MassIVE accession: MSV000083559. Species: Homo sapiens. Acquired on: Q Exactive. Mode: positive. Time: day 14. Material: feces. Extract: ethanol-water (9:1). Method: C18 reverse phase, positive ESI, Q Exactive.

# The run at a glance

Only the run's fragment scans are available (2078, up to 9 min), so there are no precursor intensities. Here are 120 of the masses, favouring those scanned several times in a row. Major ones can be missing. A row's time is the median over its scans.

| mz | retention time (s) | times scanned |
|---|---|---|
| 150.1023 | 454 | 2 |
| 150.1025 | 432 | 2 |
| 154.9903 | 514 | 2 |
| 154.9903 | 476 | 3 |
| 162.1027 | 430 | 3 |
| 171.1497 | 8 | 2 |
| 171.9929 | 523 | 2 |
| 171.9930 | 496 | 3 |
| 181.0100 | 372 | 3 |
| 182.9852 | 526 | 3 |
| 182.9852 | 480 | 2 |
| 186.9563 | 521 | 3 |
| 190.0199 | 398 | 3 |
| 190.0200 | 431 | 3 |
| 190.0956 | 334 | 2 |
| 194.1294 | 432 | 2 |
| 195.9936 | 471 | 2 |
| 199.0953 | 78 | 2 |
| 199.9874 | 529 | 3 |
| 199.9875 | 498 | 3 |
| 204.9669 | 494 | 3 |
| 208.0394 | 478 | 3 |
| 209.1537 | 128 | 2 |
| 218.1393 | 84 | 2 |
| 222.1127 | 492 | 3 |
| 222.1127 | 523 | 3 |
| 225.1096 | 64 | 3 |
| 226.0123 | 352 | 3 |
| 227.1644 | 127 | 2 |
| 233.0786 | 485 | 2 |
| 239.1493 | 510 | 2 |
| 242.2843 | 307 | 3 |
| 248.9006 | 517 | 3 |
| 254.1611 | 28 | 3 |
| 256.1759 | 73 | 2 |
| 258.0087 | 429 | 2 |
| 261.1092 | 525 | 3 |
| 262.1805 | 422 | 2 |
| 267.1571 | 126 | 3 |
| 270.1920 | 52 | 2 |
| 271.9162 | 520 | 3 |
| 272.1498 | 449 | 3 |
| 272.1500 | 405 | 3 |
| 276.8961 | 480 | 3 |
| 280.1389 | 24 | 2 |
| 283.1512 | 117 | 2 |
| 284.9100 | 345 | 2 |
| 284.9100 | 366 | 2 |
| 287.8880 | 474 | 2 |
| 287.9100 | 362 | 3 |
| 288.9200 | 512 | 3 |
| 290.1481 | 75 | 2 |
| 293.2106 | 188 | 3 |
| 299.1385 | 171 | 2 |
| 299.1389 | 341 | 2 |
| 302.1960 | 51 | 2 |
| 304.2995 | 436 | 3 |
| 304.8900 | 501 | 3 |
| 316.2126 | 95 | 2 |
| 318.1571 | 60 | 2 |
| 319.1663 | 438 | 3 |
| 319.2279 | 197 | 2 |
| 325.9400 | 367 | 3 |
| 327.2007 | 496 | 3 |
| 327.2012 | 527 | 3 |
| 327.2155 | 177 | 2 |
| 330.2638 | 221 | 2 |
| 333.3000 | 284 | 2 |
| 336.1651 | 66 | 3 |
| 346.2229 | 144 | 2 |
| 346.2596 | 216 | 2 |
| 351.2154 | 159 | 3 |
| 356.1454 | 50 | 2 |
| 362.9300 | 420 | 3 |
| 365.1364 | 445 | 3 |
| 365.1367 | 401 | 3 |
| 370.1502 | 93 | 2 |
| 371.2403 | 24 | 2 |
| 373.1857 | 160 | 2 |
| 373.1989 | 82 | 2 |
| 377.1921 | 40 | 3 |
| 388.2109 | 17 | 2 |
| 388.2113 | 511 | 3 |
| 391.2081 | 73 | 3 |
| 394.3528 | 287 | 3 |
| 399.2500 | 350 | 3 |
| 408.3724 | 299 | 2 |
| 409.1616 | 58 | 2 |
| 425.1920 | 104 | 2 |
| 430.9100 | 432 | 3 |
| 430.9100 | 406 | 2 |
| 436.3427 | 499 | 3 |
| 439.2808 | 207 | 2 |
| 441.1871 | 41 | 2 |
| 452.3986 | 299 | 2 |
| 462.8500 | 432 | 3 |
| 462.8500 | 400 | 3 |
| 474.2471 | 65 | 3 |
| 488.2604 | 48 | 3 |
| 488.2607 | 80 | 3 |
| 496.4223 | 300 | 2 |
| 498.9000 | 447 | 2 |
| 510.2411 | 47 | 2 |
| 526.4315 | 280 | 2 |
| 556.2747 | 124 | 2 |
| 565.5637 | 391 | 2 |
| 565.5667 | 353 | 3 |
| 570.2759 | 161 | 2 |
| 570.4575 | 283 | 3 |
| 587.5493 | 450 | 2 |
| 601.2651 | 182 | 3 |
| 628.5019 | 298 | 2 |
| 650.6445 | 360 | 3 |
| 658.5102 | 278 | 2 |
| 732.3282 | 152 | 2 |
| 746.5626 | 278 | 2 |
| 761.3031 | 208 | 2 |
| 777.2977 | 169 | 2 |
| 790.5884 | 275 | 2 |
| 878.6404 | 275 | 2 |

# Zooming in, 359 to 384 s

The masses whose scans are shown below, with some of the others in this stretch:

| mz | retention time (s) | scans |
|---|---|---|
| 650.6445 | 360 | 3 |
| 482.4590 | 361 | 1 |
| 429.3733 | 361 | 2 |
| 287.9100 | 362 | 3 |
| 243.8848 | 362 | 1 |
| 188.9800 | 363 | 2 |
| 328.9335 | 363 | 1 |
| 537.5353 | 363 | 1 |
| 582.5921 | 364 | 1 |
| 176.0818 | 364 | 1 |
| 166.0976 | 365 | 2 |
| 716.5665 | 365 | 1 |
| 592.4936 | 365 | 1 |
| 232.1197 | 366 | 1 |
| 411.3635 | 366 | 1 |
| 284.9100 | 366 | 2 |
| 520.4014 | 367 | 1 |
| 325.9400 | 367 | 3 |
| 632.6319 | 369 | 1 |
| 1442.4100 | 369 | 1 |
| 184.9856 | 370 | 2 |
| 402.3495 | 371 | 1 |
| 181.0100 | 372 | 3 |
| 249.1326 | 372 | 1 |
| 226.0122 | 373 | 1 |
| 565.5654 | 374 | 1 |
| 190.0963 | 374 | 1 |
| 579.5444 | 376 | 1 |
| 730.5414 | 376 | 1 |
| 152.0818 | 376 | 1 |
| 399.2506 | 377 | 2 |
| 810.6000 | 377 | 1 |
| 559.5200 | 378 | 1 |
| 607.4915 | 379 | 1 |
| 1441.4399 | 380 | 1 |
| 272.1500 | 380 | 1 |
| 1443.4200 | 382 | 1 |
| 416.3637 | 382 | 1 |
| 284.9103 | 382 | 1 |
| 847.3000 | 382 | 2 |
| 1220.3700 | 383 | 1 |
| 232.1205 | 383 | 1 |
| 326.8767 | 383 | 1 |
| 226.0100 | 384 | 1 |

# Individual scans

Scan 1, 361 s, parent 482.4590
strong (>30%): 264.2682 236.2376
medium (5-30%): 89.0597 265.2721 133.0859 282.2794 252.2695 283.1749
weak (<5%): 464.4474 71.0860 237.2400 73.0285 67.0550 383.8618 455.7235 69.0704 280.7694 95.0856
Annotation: Fragments are those of a ceramide. Mass fits Cer 30:1;O2, C30H59NO3, as [M+H]+.
Annotated peaks:
- m/z 236.2376 C16H30N+
- m/z 252.2695 C17H34N+
- m/z 264.2682 C18H34N+
- m/z 282.2794 C18H36NO+
- m/z 464.4474 C30H58NO2+

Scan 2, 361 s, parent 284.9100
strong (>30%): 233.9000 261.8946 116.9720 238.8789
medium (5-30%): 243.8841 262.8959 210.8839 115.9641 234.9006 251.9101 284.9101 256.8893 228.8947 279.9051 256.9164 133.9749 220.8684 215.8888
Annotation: Reads as inorganic or metal-containing ion.

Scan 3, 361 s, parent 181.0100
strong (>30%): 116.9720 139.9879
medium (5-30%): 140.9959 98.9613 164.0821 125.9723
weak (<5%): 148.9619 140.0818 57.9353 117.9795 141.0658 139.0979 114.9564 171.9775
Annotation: Reads as inorganic or metal-containing ion. This scan alone may not settle the call.

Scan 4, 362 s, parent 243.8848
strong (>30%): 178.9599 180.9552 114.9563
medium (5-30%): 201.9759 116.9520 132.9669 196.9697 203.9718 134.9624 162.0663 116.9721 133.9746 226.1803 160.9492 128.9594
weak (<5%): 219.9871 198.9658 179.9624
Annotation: Reads as inorganic or metal-containing ion.

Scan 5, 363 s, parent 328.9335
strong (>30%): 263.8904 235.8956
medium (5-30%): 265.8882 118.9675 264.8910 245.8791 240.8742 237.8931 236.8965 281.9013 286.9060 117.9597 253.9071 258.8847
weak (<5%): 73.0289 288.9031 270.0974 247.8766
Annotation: Reads as inorganic or metal-containing ion.

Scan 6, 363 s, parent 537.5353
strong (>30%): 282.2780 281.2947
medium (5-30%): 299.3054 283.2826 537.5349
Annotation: [M+H]+ of C34H68N2O2; a weak lead is N-[2-(hexadecanoylamino)ethyl]hexadecanamide, CCCCCCCCCCCCCCCC(=O)NCCNC(=O)CCCCCCCCCCCCCCC or something close to it. Class: Fatty Acyls.
Annotated peaks:
- m/z 281.2947 C18H37N2+
- m/z 282.2780 C18H36NO+
- m/z 299.3054 C18H39N2O+
- m/z 537.5349 C34H69N2O2+ (precursor)

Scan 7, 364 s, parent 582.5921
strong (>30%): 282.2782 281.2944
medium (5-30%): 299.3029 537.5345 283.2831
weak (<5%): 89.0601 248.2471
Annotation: Tentative composition C36H76N3O2+.
Structure candidates for C36H72N2O2 [M+NH4]+, most likely first:
- N-[2-(hexadecanoylamino)ethyl]octadecanamide, CCCCCCCCCCCCCCCCCC(=O)NCCNC(=O)CCCCCCCCCCCCCCC, p=0.16
- none of these, p=0.84
Annotated peaks:
- m/z 281.2944 C18H37N2+
- m/z 282.2782 C18H36NO+
- m/z 537.5345 C34H69N2O2+

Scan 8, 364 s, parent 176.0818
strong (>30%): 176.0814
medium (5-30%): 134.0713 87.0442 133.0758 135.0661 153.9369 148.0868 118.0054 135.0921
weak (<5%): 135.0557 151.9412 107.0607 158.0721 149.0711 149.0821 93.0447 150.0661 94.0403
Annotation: Tentative composition C9H10N3O+.
Annotated peaks:
- m/z 93.0447 C5H5N2+
- m/z 94.0403 C4H4N3+
- m/z 107.0607 C6H7N2+
- m/z 133.0758 C8H9N2+
- m/z 134.0713 C7H8N3+
- m/z 135.0557 C7H7N2O+
- m/z 148.0868 C8H10N3+
- m/z 149.0711 C8H9N2O+
- m/z 150.0661 C7H8N3O+
- m/z 158.0721 C9H8N3+
- m/z 176.0814 C9H10N3O+ (precursor)

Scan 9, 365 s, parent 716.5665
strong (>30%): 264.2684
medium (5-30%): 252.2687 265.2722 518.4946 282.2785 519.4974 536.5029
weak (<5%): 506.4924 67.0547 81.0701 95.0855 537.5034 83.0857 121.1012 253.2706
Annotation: Probably HexCer 34:1;O3, C40H77NO9, as [M+H]+.
Annotated peaks:
- m/z 67.0547 C5H7+
- m/z 81.0701 C6H9+
- m/z 95.0855 C7H11+
- m/z 252.2687 C17H34N+
- m/z 264.2684 C18H34N+
- m/z 282.2785 C18H36NO+
- m/z 506.4924 C33H64NO2+
- m/z 518.4946 C34H64NO2+
- m/z 536.5029 C34H66NO3+

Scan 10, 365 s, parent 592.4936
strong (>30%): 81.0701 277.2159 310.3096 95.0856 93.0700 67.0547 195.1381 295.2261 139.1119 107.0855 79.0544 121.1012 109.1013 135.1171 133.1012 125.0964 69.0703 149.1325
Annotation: Ion formula C36H66NO5+; adduct and structure open.
Annotated peaks:
- m/z 67.0547 C5H7+
- m/z 69.0703 C5H9+
- m/z 79.0544 C6H7+
- m/z 81.0701 C6H9+
- m/z 93.0700 C7H9+
- m/z 95.0856 C7H11+
- m/z 107.0855 C8H11+
- m/z 109.1013 C8H13+
- m/z 121.1012 C9H13+
- m/z 125.0964 C8H13O+
- m/z 133.1012 C10H13+
- m/z 135.1171 C10H15+
- m/z 139.1119 C9H15O+
- m/z 149.1325 C11H17+
- m/z 195.1381 C12H19O2+
- m/z 277.2159 C18H29O2+
- m/z 295.2261 C18H31O3+
- m/z 310.3096 C20H40NO+

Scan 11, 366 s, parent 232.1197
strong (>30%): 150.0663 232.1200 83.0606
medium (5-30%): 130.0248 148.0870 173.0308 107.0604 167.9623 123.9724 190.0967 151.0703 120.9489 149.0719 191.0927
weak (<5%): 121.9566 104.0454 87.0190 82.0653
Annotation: C11H14N5O+; most likely C11H13N5O as [M+H]+. No structure assigned.
Annotated peaks:
- m/z 83.0606 C4H7N2+
- m/z 107.0604 C6H7N2+
- m/z 148.0870 C8H10N3+
- m/z 149.0719 C8H9N2O+
- m/z 150.0663 C7H8N3O+
- m/z 190.0967 C10H12N3O+
- m/z 191.0927 C9H11N4O+
- m/z 232.1200 C11H14N5O+ (precursor)

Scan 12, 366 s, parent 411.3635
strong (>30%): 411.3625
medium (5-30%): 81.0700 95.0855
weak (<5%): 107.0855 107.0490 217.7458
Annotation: C29H47O+; most likely C29H46O as [M+H]+. No structure assigned. Class: Steroids and steroid derivatives. This scan alone may not settle the call.
Structure candidates, most likely first:
- Stigmasta-3,5-dien-7-one, CCC(CCC(C)C1CCC2C3C(=O)C=C4C=CCCC4(C)C3CCC12C)C(C)C as [M+H]+, p=0.26
- CCC(CCC(C)C1CCC2C3C(=O)C=C4CC(O)CCC4(C)C3CCC12C)C(C)C as [M+H-H2O]+, p=0.04
- Stigmasta-4,6-dien-3-one, CCC(CCC(C)C1CCC2C3C=CC4=CC(=O)CCC4(C)C3CCC12C)C(C)C as [M+H]+, p=0.03
- none of these, p=0.67
Annotated peaks:
- m/z 81.0700 C6H9+
- m/z 95.0855 C7H11+
- m/z 107.0490 C7H7O+
- m/z 107.0855 C8H11+
- m/z 411.3625 C29H47O+ (precursor)

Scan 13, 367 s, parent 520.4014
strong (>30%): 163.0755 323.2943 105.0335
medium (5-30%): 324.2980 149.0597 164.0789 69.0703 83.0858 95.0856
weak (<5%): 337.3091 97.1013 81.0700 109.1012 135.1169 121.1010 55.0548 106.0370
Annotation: C31H54NO5+; most likely C31H50O5 as [M+NH4]+. No structure assigned.
Structure candidates for C31H50O5 [M+NH4]+, most likely first:
- CCCCCCCCC=CCCCCCCCC(=O)OCC(C)OCC(C)OC(=O)c1ccccc1 (in silico), p=0.09
- CCCCCCCCC=CCCCCCCCC(=O)OC(C)COC(C)COC(=O)c1ccccc1 (in silico), p=0.06
- none of these, p=0.85
Annotated peaks:
- m/z 69.0703 C5H9+
- m/z 83.0858 C6H11+
- m/z 95.0856 C7H11+
- m/z 97.1013 C7H13+
- m/z 105.0335 C7H5O+
- m/z 149.0597 C9H9O2+
- m/z 163.0755 C10H11O2+
- m/z 323.2943 C21H39O2+
- m/z 337.3091 C22H41O2+

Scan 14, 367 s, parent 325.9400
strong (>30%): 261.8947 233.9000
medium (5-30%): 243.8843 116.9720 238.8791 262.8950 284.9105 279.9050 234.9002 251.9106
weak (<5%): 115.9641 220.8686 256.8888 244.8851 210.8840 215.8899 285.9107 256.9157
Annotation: Reads as inorganic or metal-containing ion.

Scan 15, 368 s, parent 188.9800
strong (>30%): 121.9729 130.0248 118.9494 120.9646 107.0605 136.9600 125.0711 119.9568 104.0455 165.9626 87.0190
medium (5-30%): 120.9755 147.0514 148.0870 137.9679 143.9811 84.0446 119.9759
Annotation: Reads as inorganic or metal-containing ion.

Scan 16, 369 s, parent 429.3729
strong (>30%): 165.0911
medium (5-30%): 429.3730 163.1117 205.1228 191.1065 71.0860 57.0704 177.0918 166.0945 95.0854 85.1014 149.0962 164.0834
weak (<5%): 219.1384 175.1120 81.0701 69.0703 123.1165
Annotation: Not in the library, but it fragments like alpha-Tocopherol (Cc1c(C)c2c(c(C)c1O)CCC(C)(CCCC(C)CCCC(C)CCCC(C)C)O2) offset by -2.0157 = -H2. Likely C29H48O2, observed as [M+H]+. Reads as two fewer hydrogens (one more ring or double bond). The link is tentative.
Annotated peaks:
- m/z 57.0704 C4H9+
- m/z 69.0703 C5H9+
- m/z 71.0860 C5H11+
- m/z 81.0701 C6H9+
- m/z 85.1014 C6H13+
- m/z 95.0854 C7H11+
- m/z 149.0962 C10H13O+
- m/z 163.1117 C11H15O+
- m/z 165.0911 C10H13O2+
- m/z 175.1120 C12H15O+
- m/z 177.0918 C11H13O2+
- m/z 191.1065 C12H15O2+
- m/z 205.1228 C13H17O2+
- m/z 219.1384 C14H19O2+
- m/z 429.3730 C29H49O2+ (precursor)

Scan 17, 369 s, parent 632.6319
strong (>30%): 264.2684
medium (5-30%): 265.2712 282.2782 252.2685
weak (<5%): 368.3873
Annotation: Fragments are those of a ceramide. Mass fits Cer 18:1;O2/24:0, C42H83NO3, as [M+H-H2O]+. Double-bond positions are not determined.
Annotated peaks:
- m/z 252.2685 C17H34N+
- m/z 264.2684 C18H34N+
- m/z 282.2782 C18H36NO+

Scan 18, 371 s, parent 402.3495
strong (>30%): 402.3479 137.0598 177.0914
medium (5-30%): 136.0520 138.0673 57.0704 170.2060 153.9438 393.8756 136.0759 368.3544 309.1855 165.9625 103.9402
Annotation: Low-mass fragments fit 57.0704 C4H9+. Ranked ion formulas (unconfirmed): C23H49NO2P+ 0.13.

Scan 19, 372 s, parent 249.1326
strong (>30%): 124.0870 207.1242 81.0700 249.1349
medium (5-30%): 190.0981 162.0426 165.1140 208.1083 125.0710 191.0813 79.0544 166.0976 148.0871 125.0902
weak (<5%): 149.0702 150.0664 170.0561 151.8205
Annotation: Low-mass fragments fit 81.0700 C6H9+, 79.0544 C6H7+.

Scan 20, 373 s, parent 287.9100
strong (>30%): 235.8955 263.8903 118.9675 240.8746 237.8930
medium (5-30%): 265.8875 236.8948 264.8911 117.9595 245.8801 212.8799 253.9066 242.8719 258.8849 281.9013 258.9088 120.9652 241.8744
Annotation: Reads as inorganic or metal-containing ion.

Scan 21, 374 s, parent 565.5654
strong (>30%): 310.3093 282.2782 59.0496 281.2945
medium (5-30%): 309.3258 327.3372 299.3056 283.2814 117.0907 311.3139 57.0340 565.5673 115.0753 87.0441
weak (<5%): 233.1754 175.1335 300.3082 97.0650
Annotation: Likely N-[2-(hexadecanoylamino)ethyl]octadecanamide, CCCCCCCCCCCCCCCCCC(=O)NCCNC(=O)CCCCCCCCCCCCCCC or a close isomer (C36H72N2O2, [M+H]+).
Annotated peaks:
- m/z 57.0340 C3H5O+
- m/z 59.0496 C3H7O+
- m/z 87.0441 C4H7O2+
- m/z 115.0753 C6H11O2+
- m/z 117.0907 C6H13O2+
- m/z 281.2945 C18H37N2+
- m/z 282.2782 C18H36NO+
- m/z 299.3056 C18H39N2O+
- m/z 309.3258 C20H41N2+
- m/z 310.3093 C20H40NO+
- m/z 327.3372 C20H43N2O+
- m/z 565.5673 C36H73N2O2+ (precursor)

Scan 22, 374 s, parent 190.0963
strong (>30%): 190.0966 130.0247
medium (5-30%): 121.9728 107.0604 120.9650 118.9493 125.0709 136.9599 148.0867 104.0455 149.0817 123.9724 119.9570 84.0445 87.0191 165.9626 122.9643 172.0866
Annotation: C10H12N3O+; most likely C10H11N3O as [M+H]+. No structure assigned.

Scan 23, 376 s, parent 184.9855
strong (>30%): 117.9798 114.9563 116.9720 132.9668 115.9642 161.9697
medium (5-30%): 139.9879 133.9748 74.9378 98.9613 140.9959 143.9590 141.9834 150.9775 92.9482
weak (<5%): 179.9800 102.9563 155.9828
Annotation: Reads as inorganic or metal-containing ion.

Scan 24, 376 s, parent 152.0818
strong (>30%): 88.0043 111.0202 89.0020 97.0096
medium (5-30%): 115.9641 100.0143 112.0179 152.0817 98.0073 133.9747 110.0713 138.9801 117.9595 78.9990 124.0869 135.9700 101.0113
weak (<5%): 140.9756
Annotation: Tentative composition C7H10N3O+. The call may need more than this one scan. Much of the strong signal is not assigned to this ion.

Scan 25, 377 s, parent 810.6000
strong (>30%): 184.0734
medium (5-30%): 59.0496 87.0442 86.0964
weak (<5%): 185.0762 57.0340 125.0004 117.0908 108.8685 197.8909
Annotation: [M+H]+ of PC 38:4, C46H84NO8P (rule-based lipid annotation).
Annotated peaks:
- m/z 59.0496 C3H7O+
- m/z 86.0964 C5H12N+
- m/z 87.0442 C4H7O2+
- m/z 184.0734 C5H15NO4P+

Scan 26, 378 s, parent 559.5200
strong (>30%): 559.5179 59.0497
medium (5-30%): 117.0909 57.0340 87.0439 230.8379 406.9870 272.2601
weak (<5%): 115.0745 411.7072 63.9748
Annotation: Tentative composition C36H67N2O2+. This scan alone may not settle the call.
Annotated peaks:
- m/z 57.0340 C3H5O+
- m/z 59.0497 C3H7O+
- m/z 87.0439 C4H7O2+
- m/z 115.0745 C6H11O2+
- m/z 117.0909 C6H13O2+
- m/z 272.2601 C16H34NO2+
- m/z 559.5179 C36H67N2O2+ (precursor)

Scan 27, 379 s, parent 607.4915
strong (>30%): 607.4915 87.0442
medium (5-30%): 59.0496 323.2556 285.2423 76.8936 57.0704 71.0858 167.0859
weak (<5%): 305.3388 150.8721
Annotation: Tentative composition C37H67O6+.
Annotated peaks:
- m/z 57.0704 C4H9+
- m/z 59.0496 C3H7O+
- m/z 71.0858 C5H11+
- m/z 87.0442 C4H7O2+
- m/z 167.0859 C13H11+
- m/z 285.2423 C17H33O3+
- m/z 607.4915 C37H67O6+ (precursor)

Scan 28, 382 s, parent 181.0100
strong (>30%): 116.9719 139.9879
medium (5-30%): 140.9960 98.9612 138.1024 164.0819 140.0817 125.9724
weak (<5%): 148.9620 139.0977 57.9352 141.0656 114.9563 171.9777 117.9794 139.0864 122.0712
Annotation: Not annotated.

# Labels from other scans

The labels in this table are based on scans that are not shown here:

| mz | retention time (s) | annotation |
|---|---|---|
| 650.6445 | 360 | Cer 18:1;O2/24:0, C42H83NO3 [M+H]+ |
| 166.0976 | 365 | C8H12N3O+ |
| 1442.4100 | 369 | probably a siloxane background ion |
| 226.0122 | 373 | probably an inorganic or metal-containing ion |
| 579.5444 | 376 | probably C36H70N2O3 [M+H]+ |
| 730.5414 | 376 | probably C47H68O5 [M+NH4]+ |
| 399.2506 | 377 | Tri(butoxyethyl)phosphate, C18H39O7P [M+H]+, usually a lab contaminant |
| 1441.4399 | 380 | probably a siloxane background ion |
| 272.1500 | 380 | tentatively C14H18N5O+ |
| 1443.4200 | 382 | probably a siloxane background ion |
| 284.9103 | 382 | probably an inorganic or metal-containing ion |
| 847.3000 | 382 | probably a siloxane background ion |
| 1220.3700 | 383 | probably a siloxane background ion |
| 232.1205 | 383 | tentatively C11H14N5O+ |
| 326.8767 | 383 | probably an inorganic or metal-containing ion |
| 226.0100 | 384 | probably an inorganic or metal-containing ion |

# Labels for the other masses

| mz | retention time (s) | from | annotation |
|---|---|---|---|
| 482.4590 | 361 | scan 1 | Cer 30:1;O2, C30H59NO3 [M+H]+ |
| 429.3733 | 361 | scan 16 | probably C29H48O2 [M+H]+ |
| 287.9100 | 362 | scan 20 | probably an inorganic or metal-containing ion |
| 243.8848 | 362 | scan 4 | probably an inorganic or metal-containing ion |
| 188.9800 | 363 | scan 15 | probably an inorganic or metal-containing ion |
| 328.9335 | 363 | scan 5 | probably an inorganic or metal-containing ion |
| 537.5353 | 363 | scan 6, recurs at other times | tentatively N-[2-(hexadecanoylamino)ethyl]hexadecanamide or an isomer, C34H68N2O2 [M+H]+, usually a lab contaminant (perhaps background, or a peak's tail) |
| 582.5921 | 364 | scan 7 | tentatively C36H76N3O2+ |
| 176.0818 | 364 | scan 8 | tentatively C9H10N3O+ |
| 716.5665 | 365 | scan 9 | likely HexCer 34:1;O3, C40H77NO9 [M+H]+ |
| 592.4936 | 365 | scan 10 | C36H66NO5+ |
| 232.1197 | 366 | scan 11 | probably C11H13N5O [M+H]+ |
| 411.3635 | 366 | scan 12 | probably C29H46O [M+H]+ |
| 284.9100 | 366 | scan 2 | probably an inorganic or metal-containing ion |
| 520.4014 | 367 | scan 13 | probably C31H50O5 [M+NH4]+ |
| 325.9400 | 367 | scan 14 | probably an inorganic or metal-containing ion |
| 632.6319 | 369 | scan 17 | Cer 18:1;O2/24:0, C42H83NO3 [M+H-H2O]+ |
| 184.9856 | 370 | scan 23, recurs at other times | probably an inorganic or metal-containing ion (perhaps background, or a peak's tail) |
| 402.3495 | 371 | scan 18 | unknown |
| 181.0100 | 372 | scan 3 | probably an inorganic or metal-containing ion |
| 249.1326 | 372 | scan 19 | unknown |
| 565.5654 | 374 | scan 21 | likely N-[2-(hexadecanoylamino)ethyl]octadecanamide or an isomer, C36H72N2O2 [M+H]+, usually a lab contaminant |
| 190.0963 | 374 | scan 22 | probably C10H11N3O [M+H]+ |
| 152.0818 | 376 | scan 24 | tentatively C7H10N3O+ (the spectrum may be mixed) |
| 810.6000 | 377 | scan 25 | PC 38:4, C46H84NO8P [M+H]+ |
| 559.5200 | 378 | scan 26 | tentatively C36H67N2O2+ |
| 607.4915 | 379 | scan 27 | tentatively C37H67O6+ |
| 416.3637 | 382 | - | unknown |